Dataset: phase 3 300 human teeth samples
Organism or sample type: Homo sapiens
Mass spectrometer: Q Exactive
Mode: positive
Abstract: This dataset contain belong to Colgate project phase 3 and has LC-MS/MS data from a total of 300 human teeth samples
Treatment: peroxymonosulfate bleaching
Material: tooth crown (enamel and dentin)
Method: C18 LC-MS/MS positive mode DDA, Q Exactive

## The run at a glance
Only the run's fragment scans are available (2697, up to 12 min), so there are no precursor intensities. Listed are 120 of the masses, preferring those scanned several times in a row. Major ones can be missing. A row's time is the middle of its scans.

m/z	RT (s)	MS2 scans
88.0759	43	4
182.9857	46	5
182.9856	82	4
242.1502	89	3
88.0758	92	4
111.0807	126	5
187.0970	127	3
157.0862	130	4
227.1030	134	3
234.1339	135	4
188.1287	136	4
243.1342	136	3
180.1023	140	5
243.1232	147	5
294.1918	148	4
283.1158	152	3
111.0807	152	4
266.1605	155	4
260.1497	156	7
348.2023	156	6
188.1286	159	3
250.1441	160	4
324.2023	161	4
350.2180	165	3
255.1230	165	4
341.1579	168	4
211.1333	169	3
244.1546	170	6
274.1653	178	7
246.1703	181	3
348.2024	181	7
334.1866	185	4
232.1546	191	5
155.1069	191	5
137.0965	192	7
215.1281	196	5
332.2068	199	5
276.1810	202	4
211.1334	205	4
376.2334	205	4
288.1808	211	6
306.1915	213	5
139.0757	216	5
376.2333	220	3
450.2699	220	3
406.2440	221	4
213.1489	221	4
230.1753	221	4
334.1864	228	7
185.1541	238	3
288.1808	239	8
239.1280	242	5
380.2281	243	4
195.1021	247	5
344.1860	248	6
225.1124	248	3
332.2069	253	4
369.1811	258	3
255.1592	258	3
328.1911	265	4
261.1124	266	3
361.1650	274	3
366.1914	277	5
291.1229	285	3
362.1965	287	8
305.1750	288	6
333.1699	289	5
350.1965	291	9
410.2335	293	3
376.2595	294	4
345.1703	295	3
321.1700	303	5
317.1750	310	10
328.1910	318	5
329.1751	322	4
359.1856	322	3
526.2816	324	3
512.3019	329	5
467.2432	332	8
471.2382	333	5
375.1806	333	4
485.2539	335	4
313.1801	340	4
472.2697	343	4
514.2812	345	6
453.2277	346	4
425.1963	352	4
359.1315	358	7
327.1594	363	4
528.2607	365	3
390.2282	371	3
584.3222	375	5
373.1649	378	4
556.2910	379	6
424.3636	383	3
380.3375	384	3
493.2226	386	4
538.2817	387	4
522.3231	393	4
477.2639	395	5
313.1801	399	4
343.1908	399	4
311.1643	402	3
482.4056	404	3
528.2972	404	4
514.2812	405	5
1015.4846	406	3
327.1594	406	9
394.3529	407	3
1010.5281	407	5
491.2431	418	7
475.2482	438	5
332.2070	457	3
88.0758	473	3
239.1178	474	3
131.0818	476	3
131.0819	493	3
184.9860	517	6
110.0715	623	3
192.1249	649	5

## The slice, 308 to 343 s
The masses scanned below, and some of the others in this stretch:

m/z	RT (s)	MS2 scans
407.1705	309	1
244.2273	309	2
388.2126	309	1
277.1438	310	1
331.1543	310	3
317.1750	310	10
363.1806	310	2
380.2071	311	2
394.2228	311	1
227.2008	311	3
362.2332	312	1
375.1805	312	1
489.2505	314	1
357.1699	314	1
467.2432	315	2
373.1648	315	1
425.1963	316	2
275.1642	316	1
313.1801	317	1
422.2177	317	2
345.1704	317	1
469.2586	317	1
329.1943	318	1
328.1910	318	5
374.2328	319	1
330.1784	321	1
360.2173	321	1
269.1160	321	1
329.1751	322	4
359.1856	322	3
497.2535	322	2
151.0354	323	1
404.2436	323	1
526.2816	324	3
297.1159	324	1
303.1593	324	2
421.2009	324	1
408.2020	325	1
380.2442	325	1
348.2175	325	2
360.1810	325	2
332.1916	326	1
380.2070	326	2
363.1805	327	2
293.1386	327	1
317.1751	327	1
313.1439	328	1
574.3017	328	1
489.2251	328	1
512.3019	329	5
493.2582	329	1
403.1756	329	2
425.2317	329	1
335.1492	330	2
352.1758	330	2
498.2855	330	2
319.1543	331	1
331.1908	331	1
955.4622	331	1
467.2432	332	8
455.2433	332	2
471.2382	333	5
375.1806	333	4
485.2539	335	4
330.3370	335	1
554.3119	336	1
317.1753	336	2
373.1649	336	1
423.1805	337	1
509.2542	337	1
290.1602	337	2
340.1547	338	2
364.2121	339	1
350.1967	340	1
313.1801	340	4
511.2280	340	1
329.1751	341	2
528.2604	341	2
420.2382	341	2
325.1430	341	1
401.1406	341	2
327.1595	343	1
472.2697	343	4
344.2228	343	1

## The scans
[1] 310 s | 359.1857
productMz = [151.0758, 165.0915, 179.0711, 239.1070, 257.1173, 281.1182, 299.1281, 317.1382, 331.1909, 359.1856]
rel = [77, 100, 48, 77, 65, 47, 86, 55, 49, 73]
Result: The ion is C21H27O5+. Estimated probability 1.00.
Peaks:
- 151.0758 = C9H11O2+
- 165.0915 = C10H13O2+
- 179.0711 = C10H11O3+
- 239.1070 = C16H15O2+
- 257.1173 = C16H17O3+
- 281.1182 = C18H17O3+
- 299.1281 = C18H19O4+
- 317.1382 = C18H21O5+
- 331.1909 = C20H27O4+
- 359.1856 = precursor

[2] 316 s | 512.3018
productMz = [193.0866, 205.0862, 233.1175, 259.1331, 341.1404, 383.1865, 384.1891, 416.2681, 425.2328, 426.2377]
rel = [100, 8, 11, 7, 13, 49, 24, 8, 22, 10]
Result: Ion C30H42NO6+, likely [M+NH4]+ of C30H38O6; structure open. Estimated probability 0.87.
Peaks:
- 193.0866 = C11H13O3+
- 205.0862 = C12H13O3+
- 233.1175 = C14H17O3+
- 259.1331 = C16H19O3+
- 341.1404 = C20H21O5+
- 383.1865 = C23H27O5+
- 425.2328 = C26H33O5+

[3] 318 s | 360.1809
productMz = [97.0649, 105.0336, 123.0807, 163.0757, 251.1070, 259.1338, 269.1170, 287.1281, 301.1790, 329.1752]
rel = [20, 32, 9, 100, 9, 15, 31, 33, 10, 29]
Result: Tentatively Di(propylene glycol) dibenzoate, CC(COCC(C)OC(=O)c1ccccc1)OC(=O)c1ccccc1 or a related isomer (C20H22O5, [M+NH4]+). Estimated probability 0.70. Likely class: Benzene and substituted derivatives.
Peaks:
- 97.0649 = C6H9O+
- 105.0336 = C7H5O+
- 163.0757 = C10H11O2+
- 251.1070 = C17H15O2+
- 259.1338 = C16H19O3+
- 269.1170 = C17H17O3+
- 287.1281 = C17H19O4+
Possible structures for C20H22O5 [M+NH4]+ (probability):
- Di(propylene glycol) dibenzoate, CC(COCC(C)OC(=O)c1ccccc1)OC(=O)c1ccccc1, p=0.44
- 2-(2-benzoyloxypropoxy)propyl benzoate, CC(COC(=O)c1ccccc1)OCC(C)OC(=O)c1ccccc1, p=0.16
- 3-(3-benzoyloxypropoxy)propyl benzoate, O=C(OCCCOCCCOC(=O)c1ccccc1)c1ccccc1, p=0.12
- 2-(1-benzoyloxypropan-2-yloxy)propyl benzoate, CC(COC(=O)c1ccccc1)OC(C)COC(=O)c1ccccc1, p=0.04
- other, p=0.24

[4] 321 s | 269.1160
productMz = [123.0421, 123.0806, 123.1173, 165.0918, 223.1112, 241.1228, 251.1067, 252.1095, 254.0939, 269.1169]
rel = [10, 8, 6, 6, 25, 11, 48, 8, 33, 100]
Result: Losses from the precursor: H2O to 251.1067, CH2O2 to 223.1112. Low-mass fragments fit 165.0918 C10H13O2+, 123.1173 C9H15+. No confident formula. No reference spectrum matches.

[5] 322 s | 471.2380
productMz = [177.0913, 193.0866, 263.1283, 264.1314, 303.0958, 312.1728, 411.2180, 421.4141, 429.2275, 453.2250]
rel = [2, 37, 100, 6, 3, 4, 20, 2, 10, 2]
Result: Best ion formula, uncertain: C27H35O7+. Estimated probability 0.54.
Peaks:
- 193.0866 = C11H13O3+
- 263.1283 = C15H19O4+
- 411.2180 = C25H31O5+
- 429.2275 = C25H33O6+

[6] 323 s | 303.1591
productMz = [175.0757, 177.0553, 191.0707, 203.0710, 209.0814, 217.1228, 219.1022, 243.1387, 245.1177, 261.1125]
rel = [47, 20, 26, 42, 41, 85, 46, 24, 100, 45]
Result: The ion is C18H23O4+. Estimated probability 0.98.
Peaks:
- 175.0757 = C11H11O2+
- 177.0553 = C10H9O3+
- 191.0707 = C11H11O3+
- 203.0710 = C12H11O3+
- 209.0814 = C11H13O4+
- 217.1228 = C14H17O2+
- 219.1022 = C13H15O3+
- 243.1387 = C16H19O2+
- 245.1177 = C15H17O3+
- 261.1125 = C15H17O4+

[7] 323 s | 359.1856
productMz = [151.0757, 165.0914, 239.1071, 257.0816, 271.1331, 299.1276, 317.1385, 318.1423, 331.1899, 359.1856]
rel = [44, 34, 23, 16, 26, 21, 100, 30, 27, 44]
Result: The ion is C21H27O5+. Estimated probability 1.00.
Peaks:
- 151.0757 = C9H11O2+
- 165.0914 = C10H13O2+
- 239.1071 = C16H15O2+
- 257.0816 = C15H13O4+
- 271.1331 = C17H19O3+
- 299.1276 = C18H19O4+
- 317.1385 = C18H21O5+
- 331.1899 = C20H27O4+
- 359.1856 = precursor

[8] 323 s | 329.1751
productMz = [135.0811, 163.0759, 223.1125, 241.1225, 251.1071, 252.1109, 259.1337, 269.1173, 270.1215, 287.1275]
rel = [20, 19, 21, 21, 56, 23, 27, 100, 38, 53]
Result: Ion C20H25O4+, likely [M+H]+ of C20H24O4; structure open. Estimated probability 0.95.
Peaks:
- 135.0811 = C9H11O+
- 163.0759 = C10H11O2+
- 223.1125 = C16H15O+
- 241.1225 = C16H17O2+
- 251.1071 = C17H15O2+
- 259.1337 = C16H19O3+
- 269.1173 = C17H17O3+
- 287.1275 = C17H19O4+

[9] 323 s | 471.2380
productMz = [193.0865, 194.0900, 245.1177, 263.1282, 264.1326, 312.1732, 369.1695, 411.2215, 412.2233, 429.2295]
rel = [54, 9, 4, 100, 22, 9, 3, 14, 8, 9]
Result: Best ion formula, uncertain: C27H35O7+. Estimated probability 0.54.
Peaks:
- 193.0865 = C11H13O3+
- 263.1282 = C15H19O4+
- 429.2295 = C25H33O6+

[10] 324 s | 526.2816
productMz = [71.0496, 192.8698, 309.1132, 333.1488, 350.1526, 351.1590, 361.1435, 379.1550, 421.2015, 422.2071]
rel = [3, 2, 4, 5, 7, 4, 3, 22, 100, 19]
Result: The ion is C30H40NO7+. This ion alone may not settle the call. Estimated probability 0.91.
Peaks:
- 309.1132 = C19H17O4+
- 333.1488 = C22H21O3+
- 379.1550 = C23H23O5+
- 421.2015 = C26H29O5+

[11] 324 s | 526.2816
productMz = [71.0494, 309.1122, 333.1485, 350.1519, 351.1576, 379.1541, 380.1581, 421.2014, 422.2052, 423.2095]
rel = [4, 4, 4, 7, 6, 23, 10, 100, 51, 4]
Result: The ion is C30H40NO7+. This ion alone may not settle the call. Estimated probability 0.92.
Peaks:
- 333.1485 = C22H21O3+
- 379.1541 = C23H23O5+
- 421.2014 = C26H29O5+

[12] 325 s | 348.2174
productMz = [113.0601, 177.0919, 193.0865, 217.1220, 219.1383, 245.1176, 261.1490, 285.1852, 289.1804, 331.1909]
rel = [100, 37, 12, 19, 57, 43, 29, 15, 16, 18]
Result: Ion C20H30NO4+, likely [M+NH4]+ of C20H26O4; structure open. Estimated probability 0.97.
Peaks:
- 113.0601 = C6H9O2+
- 177.0919 = C11H13O2+
- 193.0865 = C11H13O3+
- 217.1220 = C14H17O2+
- 219.1383 = C14H19O2+
- 245.1176 = C15H17O3+
- 261.1490 = C16H21O3+
- 285.1852 = C19H25O2+
- 289.1804 = C18H25O3+
- 331.1909 = C20H27O4+

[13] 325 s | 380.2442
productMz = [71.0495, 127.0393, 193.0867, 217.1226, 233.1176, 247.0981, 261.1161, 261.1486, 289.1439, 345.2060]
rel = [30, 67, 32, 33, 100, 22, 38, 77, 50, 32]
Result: Best ion formula, uncertain: C21H34NO5+. Estimated probability 0.81.
Peaks:
- 71.0495 = C4H7O+
- 127.0393 = C6H7O3+
- 193.0867 = C11H13O3+
- 217.1226 = C14H17O2+
- 233.1176 = C14H17O3+
- 261.1486 = C16H21O3+
- 345.2060 = C21H29O4+

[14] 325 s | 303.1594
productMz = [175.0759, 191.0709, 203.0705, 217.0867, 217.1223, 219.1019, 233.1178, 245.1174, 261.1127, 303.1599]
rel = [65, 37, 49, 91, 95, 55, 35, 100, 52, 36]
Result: The ion is C18H23O4+. Estimated probability 0.98.
Peaks:
- 175.0759 = C11H11O2+
- 191.0709 = C11H11O3+
- 203.0705 = C12H11O3+
- 217.0867 = C13H13O3+
- 217.1223 = C14H17O2+
- 219.1019 = C13H15O3+
- 233.1178 = C14H17O3+
- 245.1174 = C15H17O3+
- 261.1127 = C15H17O4+
- 303.1599 = precursor

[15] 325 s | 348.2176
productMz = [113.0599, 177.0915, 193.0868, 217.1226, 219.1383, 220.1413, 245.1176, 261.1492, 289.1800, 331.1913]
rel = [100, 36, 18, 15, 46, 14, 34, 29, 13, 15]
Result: Ion C20H30NO4+, likely [M+NH4]+ of C20H26O4; structure open. Estimated probability 0.99.
Peaks:
- 113.0599 = C6H9O2+
- 177.0915 = C11H13O2+
- 193.0868 = C11H13O3+
- 217.1226 = C14H17O2+
- 219.1383 = C14H19O2+
- 245.1176 = C15H17O3+
- 261.1492 = C16H21O3+
- 289.1800 = C18H25O3+
- 331.1913 = C20H27O4+

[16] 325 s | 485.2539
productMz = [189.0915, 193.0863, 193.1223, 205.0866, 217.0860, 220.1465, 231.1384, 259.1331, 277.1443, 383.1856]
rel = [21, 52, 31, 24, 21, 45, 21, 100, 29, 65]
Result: Ion C28H37O7+, likely [M+H]+ of C28H36O7; structure open. Estimated probability 0.86.
Peaks:
- 189.0915 = C12H13O2+
- 193.0863 = C11H13O3+
- 193.1223 = C12H17O2+
- 205.0866 = C12H13O3+
- 217.0860 = C13H13O3+
- 220.1465 = C14H20O2+•
- 231.1384 = C15H19O2+
- 259.1331 = C16H19O3+
- 277.1443 = C16H21O4+
- 383.1856 = C23H27O5+
Possible structures for C28H36O7 [M+H]+ (probability):
- CCCc1c(OCCCOc2ccc(C(C)=O)c(OC)c2CCC)ccc2c1OC(C(=O)O)CC2, p=0.39
- other, p=0.61

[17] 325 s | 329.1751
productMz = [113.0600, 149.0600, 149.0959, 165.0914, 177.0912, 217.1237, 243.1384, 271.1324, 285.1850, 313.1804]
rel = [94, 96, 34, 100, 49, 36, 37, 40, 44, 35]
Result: The ion is C20H25O4+. Estimated probability 0.99.
Peaks:
- 113.0600 = C6H9O2+
- 149.0600 = C9H9O2+
- 149.0959 = C10H13O+
- 165.0914 = C10H13O2+
- 177.0912 = C11H13O2+
- 217.1237 = C14H17O2+
- 243.1384 = C16H19O2+
- 271.1324 = C17H19O3+
- 285.1850 = C19H25O2+

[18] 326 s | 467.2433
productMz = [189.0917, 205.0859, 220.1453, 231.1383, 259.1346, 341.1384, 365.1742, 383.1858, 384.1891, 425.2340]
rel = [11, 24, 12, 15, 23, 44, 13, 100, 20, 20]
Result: Ion C28H35O6+, likely [M+H]+ of C28H34O6; structure open. Estimated probability 0.87.
Peaks:
- 189.0917 = C12H13O2+
- 205.0859 = C12H13O3+
- 231.1383 = C15H19O2+
- 259.1346 = C16H19O3+
- 341.1384 = C20H21O5+
- 365.1742 = C23H25O4+
- 383.1858 = C23H27O5+
- 425.2340 = C26H33O5+

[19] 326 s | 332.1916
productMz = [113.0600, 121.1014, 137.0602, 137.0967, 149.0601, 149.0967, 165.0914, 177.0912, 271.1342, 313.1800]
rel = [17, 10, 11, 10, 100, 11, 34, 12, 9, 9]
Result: Low-mass fragments fit 137.0967 C9H13O+, 121.1014 C9H13+, 113.0600 C6H9O2+. No confident formula. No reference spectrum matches.

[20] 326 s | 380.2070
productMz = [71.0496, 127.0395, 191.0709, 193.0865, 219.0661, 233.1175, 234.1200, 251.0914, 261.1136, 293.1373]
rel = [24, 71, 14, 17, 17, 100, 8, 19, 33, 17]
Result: Ion C20H30NO6+, likely [M+NH4]+ of C20H26O6; structure open. Estimated probability 0.78.
Peaks:
- 71.0496 = C4H7O+
- 127.0395 = C6H7O3+
- 191.0709 = C11H11O3+
- 193.0865 = C11H13O3+
- 219.0661 = C12H11O4+
- 233.1175 = C14H17O3+
- 251.0914 = C13H15O5+
- 261.1136 = C15H17O4+

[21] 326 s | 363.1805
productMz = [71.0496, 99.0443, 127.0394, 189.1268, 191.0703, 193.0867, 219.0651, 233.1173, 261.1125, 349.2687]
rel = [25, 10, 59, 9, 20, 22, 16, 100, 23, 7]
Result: Comes out with scan 20, and together they fit one molecule, C20H26O6, as [M+NH4]+ there and [M+H]+ here. That would make the ion C20H27O6+.
Peaks:
- 71.0496 = C4H7O+
- 99.0443 = C5H7O2+
- 127.0394 = C6H7O3+
- 191.0703 = C11H11O3+
- 193.0867 = C11H13O3+
- 219.0651 = C12H11O4+
- 233.1173 = C14H17O3+
- 261.1125 = C15H17O4+

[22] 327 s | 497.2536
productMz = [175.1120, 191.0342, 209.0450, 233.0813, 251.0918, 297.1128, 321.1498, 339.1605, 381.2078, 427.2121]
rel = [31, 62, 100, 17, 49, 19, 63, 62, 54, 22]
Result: Best ion formula, uncertain: C29H37O7+. Estimated probability 0.55.
Peaks:
- 175.1120 = C12H15O+
- 191.0342 = C10H7O4+
- 209.0450 = C10H9O5+
- 233.0813 = C13H13O4+
- 251.0918 = C13H15O5+
- 297.1128 = C18H17O4+
- 321.1498 = C21H21O3+
- 339.1605 = C21H23O4+
- 381.2078 = C24H29O4+
- 427.2121 = C25H31O6+

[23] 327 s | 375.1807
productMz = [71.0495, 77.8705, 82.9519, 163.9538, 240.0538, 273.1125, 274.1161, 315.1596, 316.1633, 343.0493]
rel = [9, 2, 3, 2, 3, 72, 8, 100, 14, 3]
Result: Ion C21H27O6+, likely [M+H]+ of C21H26O6; structure open. Estimated probability 0.99.
Peaks:
- 71.0495 = C4H7O+
- 273.1125 = C16H17O4+
- 315.1596 = C19H23O4+

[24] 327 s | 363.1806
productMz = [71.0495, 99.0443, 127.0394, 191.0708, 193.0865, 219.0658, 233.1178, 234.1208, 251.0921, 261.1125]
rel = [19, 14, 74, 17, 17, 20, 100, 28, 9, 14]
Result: Comes out with scan 20, and the two masses fit one molecule, C20H26O6, as [M+NH4]+ there and [M+H]+ here. That would make the ion C20H27O6+.
Peaks:
- 71.0495 = C4H7O+
- 99.0443 = C5H7O2+
- 127.0394 = C6H7O3+
- 191.0708 = C11H11O3+
- 193.0865 = C11H13O3+
- 219.0658 = C12H11O4+
- 233.1178 = C14H17O3+
- 251.0921 = C13H15O5+
- 261.1125 = C15H17O4+

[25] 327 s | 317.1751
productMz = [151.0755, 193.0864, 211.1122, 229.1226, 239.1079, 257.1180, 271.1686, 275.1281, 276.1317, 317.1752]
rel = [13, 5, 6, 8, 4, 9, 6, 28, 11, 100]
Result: Ion C19H25O4+, likely [M+H]+ of C19H24O4; structure open. Estimated probability 0.96.
Peaks:
- 151.0755 = C9H11O2+
- 193.0864 = C11H13O3+
- 211.1122 = C15H15O+
- 229.1226 = C15H17O2+
- 239.1079 = C16H15O2+
- 257.1180 = C16H17O3+
- 275.1281 = C16H19O4+
- 317.1752 = precursor

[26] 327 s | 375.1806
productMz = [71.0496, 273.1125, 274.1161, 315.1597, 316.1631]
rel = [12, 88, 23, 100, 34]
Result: Ion C21H27O6+, likely [M+H]+ of C21H26O6; structure open. Estimated probability 0.99.
Peaks:
- 71.0496 = C4H7O+
- 273.1125 = C16H17O4+
- 315.1597 = C19H23O4+

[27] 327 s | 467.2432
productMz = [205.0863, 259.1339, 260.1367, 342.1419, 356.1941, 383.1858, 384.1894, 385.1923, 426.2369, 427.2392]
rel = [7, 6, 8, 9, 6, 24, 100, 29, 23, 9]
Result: Best ion formula, uncertain: C28H35O6+. A better scan would help confirm this.

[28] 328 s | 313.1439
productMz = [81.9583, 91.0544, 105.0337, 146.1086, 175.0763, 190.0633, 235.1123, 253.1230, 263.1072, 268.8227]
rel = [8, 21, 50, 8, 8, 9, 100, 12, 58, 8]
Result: Ion C19H21O4+, likely [M+H]+ of C19H20O4; structure open. Estimated probability 0.72.
Peaks:
- 91.0544 = C7H7+
- 105.0337 = C7H5O+
- 175.0763 = C11H11O2+
- 235.1123 = C17H15O+
- 253.1230 = C17H17O2+
- 263.1072 = C18H15O2+

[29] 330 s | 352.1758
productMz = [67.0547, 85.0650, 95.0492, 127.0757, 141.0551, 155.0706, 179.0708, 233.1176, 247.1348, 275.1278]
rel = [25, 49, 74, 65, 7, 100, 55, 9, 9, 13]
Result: Ion C18H26NO6+, likely [M+NH4]+ of C18H22O6; structure open. Estimated probability 0.97.
Peaks:
- 67.0547 = C5H7+
- 85.0650 = C5H9O+
- 95.0492 = C6H7O+
- 127.0757 = C7H11O2+
- 141.0551 = C7H9O3+
- 155.0706 = C8H11O3+
- 179.0708 = C10H11O3+
- 233.1176 = C14H17O3+
- 275.1278 = C16H19O4+

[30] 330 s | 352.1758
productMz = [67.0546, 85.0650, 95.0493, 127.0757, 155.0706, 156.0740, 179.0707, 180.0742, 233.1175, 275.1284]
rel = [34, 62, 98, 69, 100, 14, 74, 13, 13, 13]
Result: Ion C18H26NO6+, likely [M+NH4]+ of C18H22O6; structure open. Estimated probability 0.97.
Peaks:
- 67.0546 = C5H7+
- 85.0650 = C5H9O+
- 95.0493 = C6H7O+
- 127.0757 = C7H11O2+
- 155.0706 = C8H11O3+
- 179.0707 = C10H11O3+
- 233.1175 = C14H17O3+
- 275.1284 = C16H19O4+

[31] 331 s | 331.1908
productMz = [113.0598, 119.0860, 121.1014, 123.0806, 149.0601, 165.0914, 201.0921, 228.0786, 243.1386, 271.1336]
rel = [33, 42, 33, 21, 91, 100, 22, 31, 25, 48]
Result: The ion is C20H27O4+. Estimated probability 1.00.
Peaks:
- 113.0598 = C6H9O2+
- 119.0860 = C9H11+
- 121.1014 = C9H13+
- 149.0601 = C9H9O2+
- 165.0914 = C10H13O2+
- 201.0921 = C13H13O2+
- 228.0786 = C14H12O3+•
- 243.1386 = C16H19O2+
- 271.1336 = C17H19O3+

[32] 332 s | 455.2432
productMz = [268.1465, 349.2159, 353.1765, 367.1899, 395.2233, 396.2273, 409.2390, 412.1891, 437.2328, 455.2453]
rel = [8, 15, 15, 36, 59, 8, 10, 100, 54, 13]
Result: The ion is C27H35O6+. Estimated probability 0.94.
Peaks:
- 349.2159 = C24H29O2+
- 353.1765 = C22H25O4+
- 367.1899 = C23H27O4+
- 395.2233 = C25H31O4+
- 409.2390 = C26H33O4+
- 412.1891 = C24H28O6+•
- 437.2328 = C27H33O5+
- 455.2453 = precursor

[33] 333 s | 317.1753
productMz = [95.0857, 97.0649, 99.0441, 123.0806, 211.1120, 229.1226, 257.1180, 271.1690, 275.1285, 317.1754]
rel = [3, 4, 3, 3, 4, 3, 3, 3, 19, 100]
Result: The ion is C19H25O4+. Estimated probability 1.00.
Peaks:
- 95.0857 = C7H11+
- 97.0649 = C6H9O+
- 99.0441 = C5H7O2+
- 211.1120 = C15H15O+
- 229.1226 = C15H17O2+
- 257.1180 = C16H17O3+
- 271.1690 = C18H23O2+
- 275.1285 = C16H19O4+
- 317.1754 = precursor

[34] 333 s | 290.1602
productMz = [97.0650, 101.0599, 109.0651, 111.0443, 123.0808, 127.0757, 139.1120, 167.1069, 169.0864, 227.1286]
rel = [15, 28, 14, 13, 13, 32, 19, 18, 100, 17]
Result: Ion C13H24NO6+, likely [M+NH4]+ of C13H20O6; structure open. Estimated probability 0.90.
Peaks:
- 97.0650 = C6H9O+
- 101.0599 = C5H9O2+
- 109.0651 = C7H9O+
- 111.0443 = C6H7O2+
- 127.0757 = C7H11O2+
- 139.1120 = C9H15O+
- 167.1069 = C10H15O2+
- 169.0864 = C9H13O3+
- 227.1286 = C12H19O4+
Possible structures for C13H20O6 [M+NH4]+ (probability):
- 6,8-dioxotridecanedioic acid, O=C(O)CCCCC(=O)CC(=O)CCCCC(=O)O, p=0.05
- CCC1CC(=O)OC(C)CC(=O)OC(C)CC(=O)O1, p=0.03
- CC(C)(CC(=O)CC(=O)CC(C)(C)C(=O)O)C(=O)O (in silico), p=0.03
- other, p=0.89

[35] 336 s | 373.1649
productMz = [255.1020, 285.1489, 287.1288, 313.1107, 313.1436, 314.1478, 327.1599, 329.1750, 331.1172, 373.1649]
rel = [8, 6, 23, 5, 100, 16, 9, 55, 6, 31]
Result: Best ion formula, uncertain: C21H25O6+. Estimated probability 0.80.
Peaks:
- 255.1020 = C16H15O3+
- 285.1489 = C18H21O3+
- 287.1288 = C17H19O4+
- 313.1436 = C19H21O4+
- 327.1599 = C20H23O4+
- 329.1750 = C20H25O4+
- 331.1172 = C18H19O6+
- 373.1649 = precursor

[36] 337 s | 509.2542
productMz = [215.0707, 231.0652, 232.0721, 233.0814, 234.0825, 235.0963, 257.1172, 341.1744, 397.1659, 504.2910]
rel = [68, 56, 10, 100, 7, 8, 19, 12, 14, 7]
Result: The ion is best explained as C30H37O7+.
Peaks:
- 215.0707 = C13H11O3+
- 231.0652 = C13H11O4+
- 233.0814 = C13H13O4+
- 235.0963 = C13H15O4+
- 257.1172 = C16H17O3+
- 341.1744 = C21H25O4+
- 397.1659 = C23H25O6+

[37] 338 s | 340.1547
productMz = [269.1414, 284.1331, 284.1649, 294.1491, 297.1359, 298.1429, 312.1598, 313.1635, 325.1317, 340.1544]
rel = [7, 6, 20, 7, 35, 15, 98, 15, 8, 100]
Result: The ion is C20H22NO4+. Estimated probability 0.99.
Peaks:
- 284.1649 = C18H22NO2+
- 294.1491 = C19H20NO2+
- 297.1359 = C18H19NO3+•
- 312.1598 = C19H22NO3+
- 340.1544 = precursor

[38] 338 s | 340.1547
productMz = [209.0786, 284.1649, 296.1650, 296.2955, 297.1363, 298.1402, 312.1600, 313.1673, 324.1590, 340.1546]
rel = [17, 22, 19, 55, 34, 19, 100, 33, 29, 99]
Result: The ion is C20H22NO4+. Estimated probability 0.99.
Peaks:
- 284.1649 = C18H22NO2+
- 296.1650 = C19H22NO2+
- 297.1363 = C18H19NO3+•
- 312.1600 = C19H22NO3+
- 340.1546 = precursor

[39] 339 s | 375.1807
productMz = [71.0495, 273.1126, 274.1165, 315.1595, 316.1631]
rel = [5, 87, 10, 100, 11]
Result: Ion C21H27O6+, likely [M+H]+ of C21H26O6; structure open. Estimated probability 0.99.
Peaks:
- 71.0495 = C4H7O+
- 273.1126 = C16H17O4+
- 315.1595 = C19H23O4+

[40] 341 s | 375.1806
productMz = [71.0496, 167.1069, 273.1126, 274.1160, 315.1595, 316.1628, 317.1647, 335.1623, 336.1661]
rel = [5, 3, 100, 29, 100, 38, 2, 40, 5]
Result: Ion C21H27O6+, likely [M+H]+ of C21H26O6; structure open. Estimated probability 0.97.
Peaks:
- 71.0496 = C4H7O+
- 273.1126 = C16H17O4+
- 315.1595 = C19H23O4+

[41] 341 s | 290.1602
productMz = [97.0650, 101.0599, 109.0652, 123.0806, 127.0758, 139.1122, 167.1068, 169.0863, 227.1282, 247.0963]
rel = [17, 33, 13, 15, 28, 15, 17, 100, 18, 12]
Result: Ion C13H24NO6+, likely [M+NH4]+ of C13H20O6; structure open. Estimated probability 0.93.
Peaks:
- 97.0650 = C6H9O+
- 101.0599 = C5H9O2+
- 109.0652 = C7H9O+
- 127.0758 = C7H11O2+
- 139.1122 = C9H15O+
- 167.1068 = C10H15O2+
- 169.0863 = C9H13O3+
- 227.1282 = C12H19O4+

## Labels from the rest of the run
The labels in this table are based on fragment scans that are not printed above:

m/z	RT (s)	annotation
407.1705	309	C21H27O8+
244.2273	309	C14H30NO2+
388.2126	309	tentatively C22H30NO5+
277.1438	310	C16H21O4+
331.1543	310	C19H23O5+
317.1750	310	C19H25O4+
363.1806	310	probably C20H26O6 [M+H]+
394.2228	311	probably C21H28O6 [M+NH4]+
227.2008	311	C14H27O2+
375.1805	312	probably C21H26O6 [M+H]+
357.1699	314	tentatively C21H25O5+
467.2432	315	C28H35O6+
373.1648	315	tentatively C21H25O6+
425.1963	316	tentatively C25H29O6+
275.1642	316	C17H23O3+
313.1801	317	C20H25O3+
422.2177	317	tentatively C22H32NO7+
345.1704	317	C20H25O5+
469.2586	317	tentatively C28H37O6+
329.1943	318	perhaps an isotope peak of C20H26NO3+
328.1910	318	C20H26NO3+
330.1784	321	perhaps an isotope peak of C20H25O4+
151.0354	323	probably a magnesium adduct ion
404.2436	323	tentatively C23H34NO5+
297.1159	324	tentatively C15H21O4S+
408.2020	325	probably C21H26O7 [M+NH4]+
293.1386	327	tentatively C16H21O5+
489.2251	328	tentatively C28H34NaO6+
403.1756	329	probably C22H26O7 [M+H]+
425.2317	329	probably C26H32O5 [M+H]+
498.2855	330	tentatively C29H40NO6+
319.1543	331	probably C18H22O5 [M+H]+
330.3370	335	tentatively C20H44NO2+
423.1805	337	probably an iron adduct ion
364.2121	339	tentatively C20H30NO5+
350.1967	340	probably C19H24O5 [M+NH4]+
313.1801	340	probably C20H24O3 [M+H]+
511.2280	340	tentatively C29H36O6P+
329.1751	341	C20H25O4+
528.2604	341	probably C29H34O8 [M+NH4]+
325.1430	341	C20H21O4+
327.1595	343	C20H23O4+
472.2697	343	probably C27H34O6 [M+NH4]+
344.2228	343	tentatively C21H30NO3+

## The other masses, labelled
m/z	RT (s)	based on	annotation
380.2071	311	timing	probably [M+NH4]+ of the molecule that gives 363.1806 (C20H26O6)
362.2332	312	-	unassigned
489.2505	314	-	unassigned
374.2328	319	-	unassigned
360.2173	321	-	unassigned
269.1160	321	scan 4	unassigned
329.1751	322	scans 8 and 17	probably C20H24O4 [M+H]+
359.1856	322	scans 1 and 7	C21H27O5+
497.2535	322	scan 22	tentatively C29H37O7+
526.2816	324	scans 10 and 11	probably C30H40NO7+
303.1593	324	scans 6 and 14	C18H23O4+
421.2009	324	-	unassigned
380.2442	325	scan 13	tentatively C21H34NO5+
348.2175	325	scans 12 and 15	probably C20H26O4 [M+NH4]+
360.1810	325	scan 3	tentatively Di(propylene glycol) dibenzoate or an isomer, C20H22O5 [M+NH4]+, usually a lab contaminant
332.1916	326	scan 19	unassigned
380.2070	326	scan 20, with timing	probably [M+NH4]+ of the molecule that gives 363.1805 (C20H26O6)
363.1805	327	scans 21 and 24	probably C20H26O6 [M+H]+
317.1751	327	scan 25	probably C19H24O4 [M+H]+
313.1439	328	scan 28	probably C19H20O4 [M+H]+
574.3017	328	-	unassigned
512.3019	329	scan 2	probably C30H38O6 [M+NH4]+
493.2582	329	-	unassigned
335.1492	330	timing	probably [M+H]+ of the molecule that gives 352.1758 (C18H22O6)
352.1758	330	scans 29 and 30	probably C18H22O6 [M+NH4]+
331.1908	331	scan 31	C20H27O4+
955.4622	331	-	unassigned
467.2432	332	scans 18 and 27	probably C28H34O6 [M+H]+
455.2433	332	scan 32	C27H35O6+
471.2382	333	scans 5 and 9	tentatively C27H35O7+
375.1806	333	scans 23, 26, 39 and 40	probably C21H26O6 [M+H]+
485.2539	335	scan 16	probably C28H36O7 [M+H]+
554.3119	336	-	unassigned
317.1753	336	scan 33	C19H25O4+
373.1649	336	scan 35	tentatively C21H25O6+
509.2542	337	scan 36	C30H37O7+
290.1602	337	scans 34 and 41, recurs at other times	probably C13H20O6 [M+NH4]+ (perhaps background, or a peak's tail)
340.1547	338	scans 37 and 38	C20H22NO4+
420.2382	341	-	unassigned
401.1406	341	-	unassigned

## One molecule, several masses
- At 310 s, 2 masses probably come from one molecule, C20H26O6: 363.1806 [M+H]+ and 380.2071 [M+NH4]+.
- At 327 s, 2 masses probably come from one molecule, C20H26O6: 363.1805 [M+H]+ and 380.2070 [M+NH4]+.
- At 330 s, 2 masses probably come from one molecule, C18H22O6: 352.1758 [M+NH4]+ and 335.1492 [M+H]+.